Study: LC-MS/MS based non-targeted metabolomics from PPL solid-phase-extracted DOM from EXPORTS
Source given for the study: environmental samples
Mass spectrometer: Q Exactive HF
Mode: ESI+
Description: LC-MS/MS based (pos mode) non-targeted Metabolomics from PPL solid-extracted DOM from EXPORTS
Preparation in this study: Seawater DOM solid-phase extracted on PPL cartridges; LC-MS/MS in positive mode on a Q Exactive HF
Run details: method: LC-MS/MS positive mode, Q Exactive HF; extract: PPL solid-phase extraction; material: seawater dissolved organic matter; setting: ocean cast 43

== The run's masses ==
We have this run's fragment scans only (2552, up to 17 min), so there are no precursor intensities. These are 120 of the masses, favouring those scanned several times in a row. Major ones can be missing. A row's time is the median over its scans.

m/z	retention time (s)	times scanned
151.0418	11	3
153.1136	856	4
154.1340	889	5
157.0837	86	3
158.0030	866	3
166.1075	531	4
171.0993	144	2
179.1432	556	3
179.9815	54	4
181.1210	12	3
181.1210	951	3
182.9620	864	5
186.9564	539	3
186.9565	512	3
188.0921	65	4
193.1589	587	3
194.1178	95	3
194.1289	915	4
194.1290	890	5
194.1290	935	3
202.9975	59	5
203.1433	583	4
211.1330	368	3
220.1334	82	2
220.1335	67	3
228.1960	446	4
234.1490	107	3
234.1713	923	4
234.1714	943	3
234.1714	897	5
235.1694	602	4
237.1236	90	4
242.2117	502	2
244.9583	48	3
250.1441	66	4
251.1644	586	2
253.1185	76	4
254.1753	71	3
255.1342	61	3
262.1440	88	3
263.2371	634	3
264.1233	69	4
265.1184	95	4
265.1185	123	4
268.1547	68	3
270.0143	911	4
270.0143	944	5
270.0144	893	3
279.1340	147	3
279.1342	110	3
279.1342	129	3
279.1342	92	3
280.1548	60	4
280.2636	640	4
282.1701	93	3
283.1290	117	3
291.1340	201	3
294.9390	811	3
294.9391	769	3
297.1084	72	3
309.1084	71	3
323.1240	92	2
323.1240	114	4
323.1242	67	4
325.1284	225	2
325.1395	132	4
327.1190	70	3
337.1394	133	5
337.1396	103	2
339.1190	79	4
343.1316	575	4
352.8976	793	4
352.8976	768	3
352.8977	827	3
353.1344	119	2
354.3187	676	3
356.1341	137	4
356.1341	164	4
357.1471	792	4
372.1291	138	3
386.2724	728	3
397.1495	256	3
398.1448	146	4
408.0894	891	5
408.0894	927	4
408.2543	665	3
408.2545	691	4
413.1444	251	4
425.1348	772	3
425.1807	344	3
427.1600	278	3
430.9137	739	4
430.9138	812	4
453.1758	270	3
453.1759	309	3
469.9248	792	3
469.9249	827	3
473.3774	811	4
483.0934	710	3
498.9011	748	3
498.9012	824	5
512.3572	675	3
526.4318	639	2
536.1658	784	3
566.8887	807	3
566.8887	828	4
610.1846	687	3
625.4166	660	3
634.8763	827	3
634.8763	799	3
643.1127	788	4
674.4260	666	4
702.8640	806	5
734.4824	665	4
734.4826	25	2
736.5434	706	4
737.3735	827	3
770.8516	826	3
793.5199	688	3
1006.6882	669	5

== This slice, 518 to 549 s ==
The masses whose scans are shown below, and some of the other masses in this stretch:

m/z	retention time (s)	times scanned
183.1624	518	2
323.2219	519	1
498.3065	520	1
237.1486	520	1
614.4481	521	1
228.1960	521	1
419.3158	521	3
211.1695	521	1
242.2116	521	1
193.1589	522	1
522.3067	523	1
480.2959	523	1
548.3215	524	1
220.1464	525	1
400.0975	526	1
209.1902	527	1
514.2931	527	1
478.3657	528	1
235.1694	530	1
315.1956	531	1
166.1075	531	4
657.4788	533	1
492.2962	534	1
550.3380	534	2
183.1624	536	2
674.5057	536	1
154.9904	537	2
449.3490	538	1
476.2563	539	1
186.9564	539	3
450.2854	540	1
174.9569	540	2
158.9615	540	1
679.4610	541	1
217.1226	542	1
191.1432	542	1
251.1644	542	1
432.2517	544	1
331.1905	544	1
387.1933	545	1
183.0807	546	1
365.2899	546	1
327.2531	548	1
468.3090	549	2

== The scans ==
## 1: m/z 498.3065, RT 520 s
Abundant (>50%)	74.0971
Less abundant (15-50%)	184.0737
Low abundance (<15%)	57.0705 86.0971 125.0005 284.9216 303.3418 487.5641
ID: Candidate ion formulas, none certain: C26H44NO8+ 0.71. Under C26H44NO8+: assigned product ions: 86.0971 C5H12N+, 74.0971 C4H12N+, 57.0705 C4H9+. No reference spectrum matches.

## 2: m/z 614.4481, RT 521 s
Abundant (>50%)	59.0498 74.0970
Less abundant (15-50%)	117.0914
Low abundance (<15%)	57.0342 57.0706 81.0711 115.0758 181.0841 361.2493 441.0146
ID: Best ion formula, uncertain: C30H64NO11+. Estimated probability 0.68. Likely class: Organooxygen compounds.
Fragment ions: 117.0914 = C6H13O2+; 115.0758 = C6H11O2+; 81.0711 = C6H9+; 59.0498 = C3H7O+; 57.0706 = C4H9+; 57.0342 = C3H5O+

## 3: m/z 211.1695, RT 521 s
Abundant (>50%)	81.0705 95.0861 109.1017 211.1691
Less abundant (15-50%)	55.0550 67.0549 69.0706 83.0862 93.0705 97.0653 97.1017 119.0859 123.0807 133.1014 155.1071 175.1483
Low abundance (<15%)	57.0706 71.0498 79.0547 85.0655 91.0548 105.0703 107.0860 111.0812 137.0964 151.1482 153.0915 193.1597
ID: Likely the lipid FA 13:1;O (C13H24O3, [M+H-H2O]+). Estimated probability 0.74.
Fragment ions: 211.1691 = precursor; 193.1597 = C13H21O+; 175.1483 = C13H19+; 155.1071 = C9H15O2+; 153.0915 = C9H13O2+; 151.1482 = C11H19+; 137.0964 = C9H13O+; 133.1014 = C10H13+; 123.0807 = C8H11O+; 111.0812 = C7H11O+; 109.1017 = C8H13+; 107.0860 = C8H11+; 105.0703 = C8H9+; 97.1017 = C7H13+; 97.0653 = C6H9O+; 95.0861 = C7H11+; 93.0705 = C7H9+; 91.0548 = C7H7+; 85.0655 = C5H9O+; 83.0862 = C6H11+; 81.0705 = C6H9+; 79.0547 = C6H7+; 71.0498 = C4H7O+; 69.0706 = C5H9+; 67.0549 = C5H7+; 57.0706 = C4H9+; 55.0550 = C4H7+

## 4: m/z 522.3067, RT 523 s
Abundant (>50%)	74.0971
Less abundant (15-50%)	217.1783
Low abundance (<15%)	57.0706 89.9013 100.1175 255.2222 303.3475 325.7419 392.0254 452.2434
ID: Tentatively CCC(C)NC(Cc1ccc(OC(=O)C(C)(C)C)c(OC(=O)C(C)(C)C)c1)(OC(=O)C(C)(C)C)C(=O)O or a related isomer (C28H43NO8, [M+H]+). This scan alone may not settle the call. Estimated probability 0.50.
Structure candidates for C28H43NO8 [M+H]+, most likely first: 0.12 CCC(C)NC(Cc1ccc(OC(=O)C(C)(C)C)c(OC(=O)C(C)(C)C)c1)(OC(=O)C(C)(C)C)C(=O)O; 0.88 something else
Fragment ions: 74.0971 = C4H12N+; 57.0706 = C4H9+

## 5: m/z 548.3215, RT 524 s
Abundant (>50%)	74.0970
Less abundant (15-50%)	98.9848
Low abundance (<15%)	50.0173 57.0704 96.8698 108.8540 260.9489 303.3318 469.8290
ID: Fragments with one fitting formula: 74.0970 C4H12N+, 57.0704 C4H9+. No confident formula. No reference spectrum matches.

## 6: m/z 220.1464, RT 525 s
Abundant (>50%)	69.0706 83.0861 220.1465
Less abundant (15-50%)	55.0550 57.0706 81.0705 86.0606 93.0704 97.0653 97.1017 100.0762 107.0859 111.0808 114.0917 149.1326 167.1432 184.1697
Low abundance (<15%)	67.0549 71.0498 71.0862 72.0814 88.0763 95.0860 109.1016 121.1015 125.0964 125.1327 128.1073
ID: Tentatively 11-chloroundecanamide, NC(=O)CCCCCCCCCCCl or a related isomer (C11H22ClNO, [M+H]+). This scan alone may not settle the call. Estimated probability 0.51.
Fragment ions: 220.1465 = precursor; 184.1697 = C11H22NO+; 128.1073 = C7H14NO+; 125.1327 = C9H17+; 114.0917 = C6H12NO+; 111.0808 = C7H11O+; 109.1016 = C8H13+; 107.0859 = C8H11+; 100.0762 = C5H10NO+; 97.1017 = C7H13+; 97.0653 = C6H9O+; 95.0860 = C7H11+; 93.0704 = C7H9+; 88.0763 = C4H10NO+; 86.0606 = C4H8NO+; 83.0861 = C6H11+; 81.0705 = C6H9+; 72.0814 = C4H10N+; 71.0862 = C5H11+; 71.0498 = C4H7O+; 69.0706 = C5H9+; 67.0549 = C5H7+; 57.0706 = C4H9+; 55.0550 = C4H7+

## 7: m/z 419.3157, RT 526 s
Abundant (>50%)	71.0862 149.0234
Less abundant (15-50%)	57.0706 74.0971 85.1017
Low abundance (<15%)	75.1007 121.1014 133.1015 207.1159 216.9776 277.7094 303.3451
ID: Likely formula C26H42O4 ([M+H]+, ion C26H43O4+). Estimated probability 0.95. Likely class: Benzene and substituted derivatives.
Fragment ions: 149.0234 = C8H5O3+; 133.1015 = C10H13+; 121.1014 = C9H13+; 85.1017 = C6H13+; 71.0862 = C5H11+; 57.0706 = C4H9+

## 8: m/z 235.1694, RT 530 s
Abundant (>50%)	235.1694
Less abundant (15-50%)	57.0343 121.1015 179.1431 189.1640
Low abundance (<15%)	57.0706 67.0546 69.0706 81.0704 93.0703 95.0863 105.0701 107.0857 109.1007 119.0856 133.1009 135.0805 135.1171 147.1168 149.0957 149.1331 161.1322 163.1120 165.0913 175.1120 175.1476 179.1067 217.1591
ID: Likely formula C15H22O2 ([M+H]+, ion C15H23O2+). Estimated probability 0.87.
Fragment ions: 235.1694 = precursor; 217.1591 = C15H21O+; 189.1640 = C14H21+; 179.1431 = C12H19O+; 179.1067 = C11H15O2+; 175.1120 = C12H15O+; 165.0913 = C10H13O2+; 163.1120 = C11H15O+; 161.1322 = C12H17+; 149.1331 = C11H17+; 149.0957 = C10H13O+; 147.1168 = C11H15+; 135.1171 = C10H15+; 135.0805 = C9H11O+; 133.1009 = C10H13+; 121.1015 = C9H13+; 119.0856 = C9H11+; 109.1007 = C8H13+; 107.0857 = C8H11+; 105.0701 = C8H9+; 95.0863 = C7H11+; 93.0703 = C7H9+; 81.0704 = C6H9+; 69.0706 = C5H9+; 67.0546 = C5H7+; 57.0706 = C4H9+; 57.0343 = C3H5O+

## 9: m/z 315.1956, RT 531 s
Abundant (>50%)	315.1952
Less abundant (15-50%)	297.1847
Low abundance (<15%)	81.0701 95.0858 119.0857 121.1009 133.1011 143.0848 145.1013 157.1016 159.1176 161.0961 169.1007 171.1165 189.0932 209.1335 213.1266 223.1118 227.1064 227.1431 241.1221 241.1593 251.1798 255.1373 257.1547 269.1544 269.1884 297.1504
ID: The ion is C20H27O3+. Estimated probability 1.00.
Fragment ions: 315.1952 = precursor; 269.1544 = C18H21O2+; 257.1547 = C17H21O2+; 251.1798 = C19H23+; 241.1593 = C17H21O+; 227.1431 = C16H19O+; 209.1335 = C16H17+; 171.1165 = C13H15+; 161.0961 = C11H13O+; 159.1176 = C12H15+; 157.1016 = C12H13+; 145.1013 = C11H13+; 133.1011 = C10H13+; 121.1009 = C9H13+; 119.0857 = C9H11+; 95.0858 = C7H11+; 81.0701 = C6H9+

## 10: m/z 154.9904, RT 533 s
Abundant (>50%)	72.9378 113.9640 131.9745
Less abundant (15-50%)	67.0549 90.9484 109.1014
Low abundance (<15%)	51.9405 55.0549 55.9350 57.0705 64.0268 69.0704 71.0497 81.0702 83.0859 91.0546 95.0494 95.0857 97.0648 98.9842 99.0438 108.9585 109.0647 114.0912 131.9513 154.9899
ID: Likely iron adduct ion: FeC4H7N2O+. Estimated probability 0.95.

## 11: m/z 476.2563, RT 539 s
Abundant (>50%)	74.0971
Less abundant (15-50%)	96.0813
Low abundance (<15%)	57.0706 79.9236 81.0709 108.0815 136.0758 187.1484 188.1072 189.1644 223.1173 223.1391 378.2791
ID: Fragments with one fitting formula: 136.0758 C8H10NO+, 96.0813 C6H10N+, 74.0971 C4H12N+. No confident formula. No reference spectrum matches.

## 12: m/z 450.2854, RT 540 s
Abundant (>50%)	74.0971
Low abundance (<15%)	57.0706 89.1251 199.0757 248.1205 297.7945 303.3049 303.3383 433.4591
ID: Best ion formula, uncertain: C25H40NO6+. This scan alone may not settle the call. Estimated probability 0.83.
Fragment ions: 303.3049 = C22H39+; 199.0757 = C13H11O2+; 74.0971 = C4H12N+; 57.0706 = C4H9+

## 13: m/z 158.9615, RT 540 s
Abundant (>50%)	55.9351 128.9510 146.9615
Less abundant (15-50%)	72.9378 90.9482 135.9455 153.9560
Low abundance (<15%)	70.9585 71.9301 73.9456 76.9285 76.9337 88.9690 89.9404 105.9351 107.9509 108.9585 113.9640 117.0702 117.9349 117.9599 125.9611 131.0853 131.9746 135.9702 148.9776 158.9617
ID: Likely salt cluster ion. Estimated probability 0.80.

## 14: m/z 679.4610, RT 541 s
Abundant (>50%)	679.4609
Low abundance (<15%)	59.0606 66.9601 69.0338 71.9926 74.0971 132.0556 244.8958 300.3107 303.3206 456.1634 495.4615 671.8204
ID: Best ion formula, uncertain: C33H68NaO12+. Another ion of the same compound would help confirm this.

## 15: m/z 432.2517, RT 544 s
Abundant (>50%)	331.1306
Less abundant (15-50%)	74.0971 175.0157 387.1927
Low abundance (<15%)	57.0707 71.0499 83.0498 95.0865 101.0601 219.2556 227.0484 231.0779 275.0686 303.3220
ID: Fragments with one fitting formula: 83.0498 C5H7O+, 74.0971 C4H12N+, 71.0499 C4H7O+. No confident formula. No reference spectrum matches.

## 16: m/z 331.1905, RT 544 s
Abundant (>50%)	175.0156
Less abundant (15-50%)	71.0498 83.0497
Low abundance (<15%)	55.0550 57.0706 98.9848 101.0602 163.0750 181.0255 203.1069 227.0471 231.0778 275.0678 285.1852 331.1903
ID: Best ion formula, uncertain: C20H27O4+. Some main peaks are unassigned, so the spectrum may be mixed.

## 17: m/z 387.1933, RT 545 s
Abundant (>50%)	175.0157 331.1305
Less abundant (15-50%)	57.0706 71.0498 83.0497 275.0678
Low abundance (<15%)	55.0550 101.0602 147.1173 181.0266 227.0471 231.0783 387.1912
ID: Best ion formula, uncertain: C21H27N2O5+. Estimated probability 0.75.
Fragment ions: 387.1912 = precursor; 331.1305 = C17H19N2O5+; 275.0678 = C13H11N2O5+; 101.0602 = C5H9O2+; 83.0497 = C5H7O+; 71.0498 = C4H7O+; 57.0706 = C4H9+

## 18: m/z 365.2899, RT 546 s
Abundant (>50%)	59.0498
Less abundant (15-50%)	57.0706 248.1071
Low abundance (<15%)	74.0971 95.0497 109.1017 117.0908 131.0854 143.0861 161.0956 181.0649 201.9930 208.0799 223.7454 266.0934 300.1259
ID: Likely formula C19H40O6 ([M+H]+, ion C19H41O6+). Estimated probability 0.74. Likely class: Organooxygen compounds.
Structure candidates for C19H40O6 [M+H]+, most likely first: 0.18 5,8,11,14-tetramethyl-4,7,10,13,16-pentaoxaicosan-2-ol, CCCCOCC(C)OCC(C)OCC(C)OCC(C)OCC(C)O; 0.08 CCCCOC(C)COC(C)COC(C)COC(C)COC(C)CO; 0.74 something else
Fragment ions: 143.0861 = C11H11+; 117.0908 = C6H13O2+; 59.0498 = C3H7O+; 57.0706 = C4H9+

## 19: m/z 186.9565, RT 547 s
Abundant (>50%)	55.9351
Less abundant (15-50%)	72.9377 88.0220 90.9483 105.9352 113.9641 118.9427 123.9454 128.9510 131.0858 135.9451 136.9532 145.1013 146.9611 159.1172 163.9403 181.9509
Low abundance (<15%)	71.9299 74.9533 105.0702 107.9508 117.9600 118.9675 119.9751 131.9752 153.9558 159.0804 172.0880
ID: Likely inorganic or metal-containing ion. Estimated probability 0.80.

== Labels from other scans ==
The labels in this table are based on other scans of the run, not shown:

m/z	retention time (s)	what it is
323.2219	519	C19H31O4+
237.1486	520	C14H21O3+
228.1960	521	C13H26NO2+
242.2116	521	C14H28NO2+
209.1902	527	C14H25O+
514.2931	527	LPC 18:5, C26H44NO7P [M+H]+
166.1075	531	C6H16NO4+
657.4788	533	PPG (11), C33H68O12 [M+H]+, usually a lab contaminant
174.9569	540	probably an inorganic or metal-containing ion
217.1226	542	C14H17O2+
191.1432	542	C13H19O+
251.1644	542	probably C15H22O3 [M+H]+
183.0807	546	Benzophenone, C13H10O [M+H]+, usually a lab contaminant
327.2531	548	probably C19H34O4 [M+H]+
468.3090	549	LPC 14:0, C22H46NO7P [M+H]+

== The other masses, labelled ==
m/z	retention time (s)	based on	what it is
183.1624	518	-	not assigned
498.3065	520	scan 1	not assigned
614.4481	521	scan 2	tentatively C30H64NO11+
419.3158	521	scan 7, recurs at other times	probably C26H42O4 [M+H]+ (perhaps background, or a peak's tail)
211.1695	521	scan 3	likely FA 13:1;O, C13H24O3 [M+H-H2O]+
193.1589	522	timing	probably [M+H-2H2O]+ of the molecule that gives 211.1695 (likely FA 13:1;O)
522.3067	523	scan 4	tentatively CCC(C)NC(Cc1ccc(OC(=O)C(C)(C)C)c(OC(=O)C(C)(C)C)c1)(OC(=O)C(C)(C)C)C(=O)O or an isomer, C28H43NO8 [M+H]+
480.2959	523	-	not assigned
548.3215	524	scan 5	not assigned
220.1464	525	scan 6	tentatively 11-chloroundecanamide or an isomer, C11H22ClNO [M+H]+, usually a lab contaminant
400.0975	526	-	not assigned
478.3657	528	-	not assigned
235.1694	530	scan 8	probably C15H22O2 [M+H]+
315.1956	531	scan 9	C20H27O3+
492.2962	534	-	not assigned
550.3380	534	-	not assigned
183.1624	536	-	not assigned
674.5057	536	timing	probably [M+NH4]+ of the molecule that gives 657.4788 (PPG (11)), usually a lab contaminant
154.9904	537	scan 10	probably an iron adduct ion
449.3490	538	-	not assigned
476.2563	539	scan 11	not assigned
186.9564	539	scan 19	probably an inorganic or metal-containing ion
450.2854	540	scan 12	tentatively C25H40NO6+
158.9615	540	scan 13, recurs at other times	probably a salt cluster ion (perhaps background, or a peak's tail)
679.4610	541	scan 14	tentatively C33H68NaO12+
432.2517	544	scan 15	not assigned
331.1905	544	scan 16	tentatively C20H27O4+ (the spectrum may be mixed)
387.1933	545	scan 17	tentatively C21H27N2O5+
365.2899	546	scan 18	probably C19H40O6 [M+H]+

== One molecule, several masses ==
- At 521 s, 2 masses probably come from one molecule, likely FA 13:1;O (C13H24O3): 211.1695 [M+H-H2O]+ and 193.1589 [M+H-2H2O]+.
- At 533 s, 2 masses probably come from one molecule, PPG (11) (C33H68O12), usually a lab contaminant: 657.4788 [M+H]+ and 674.5057 [M+NH4]+.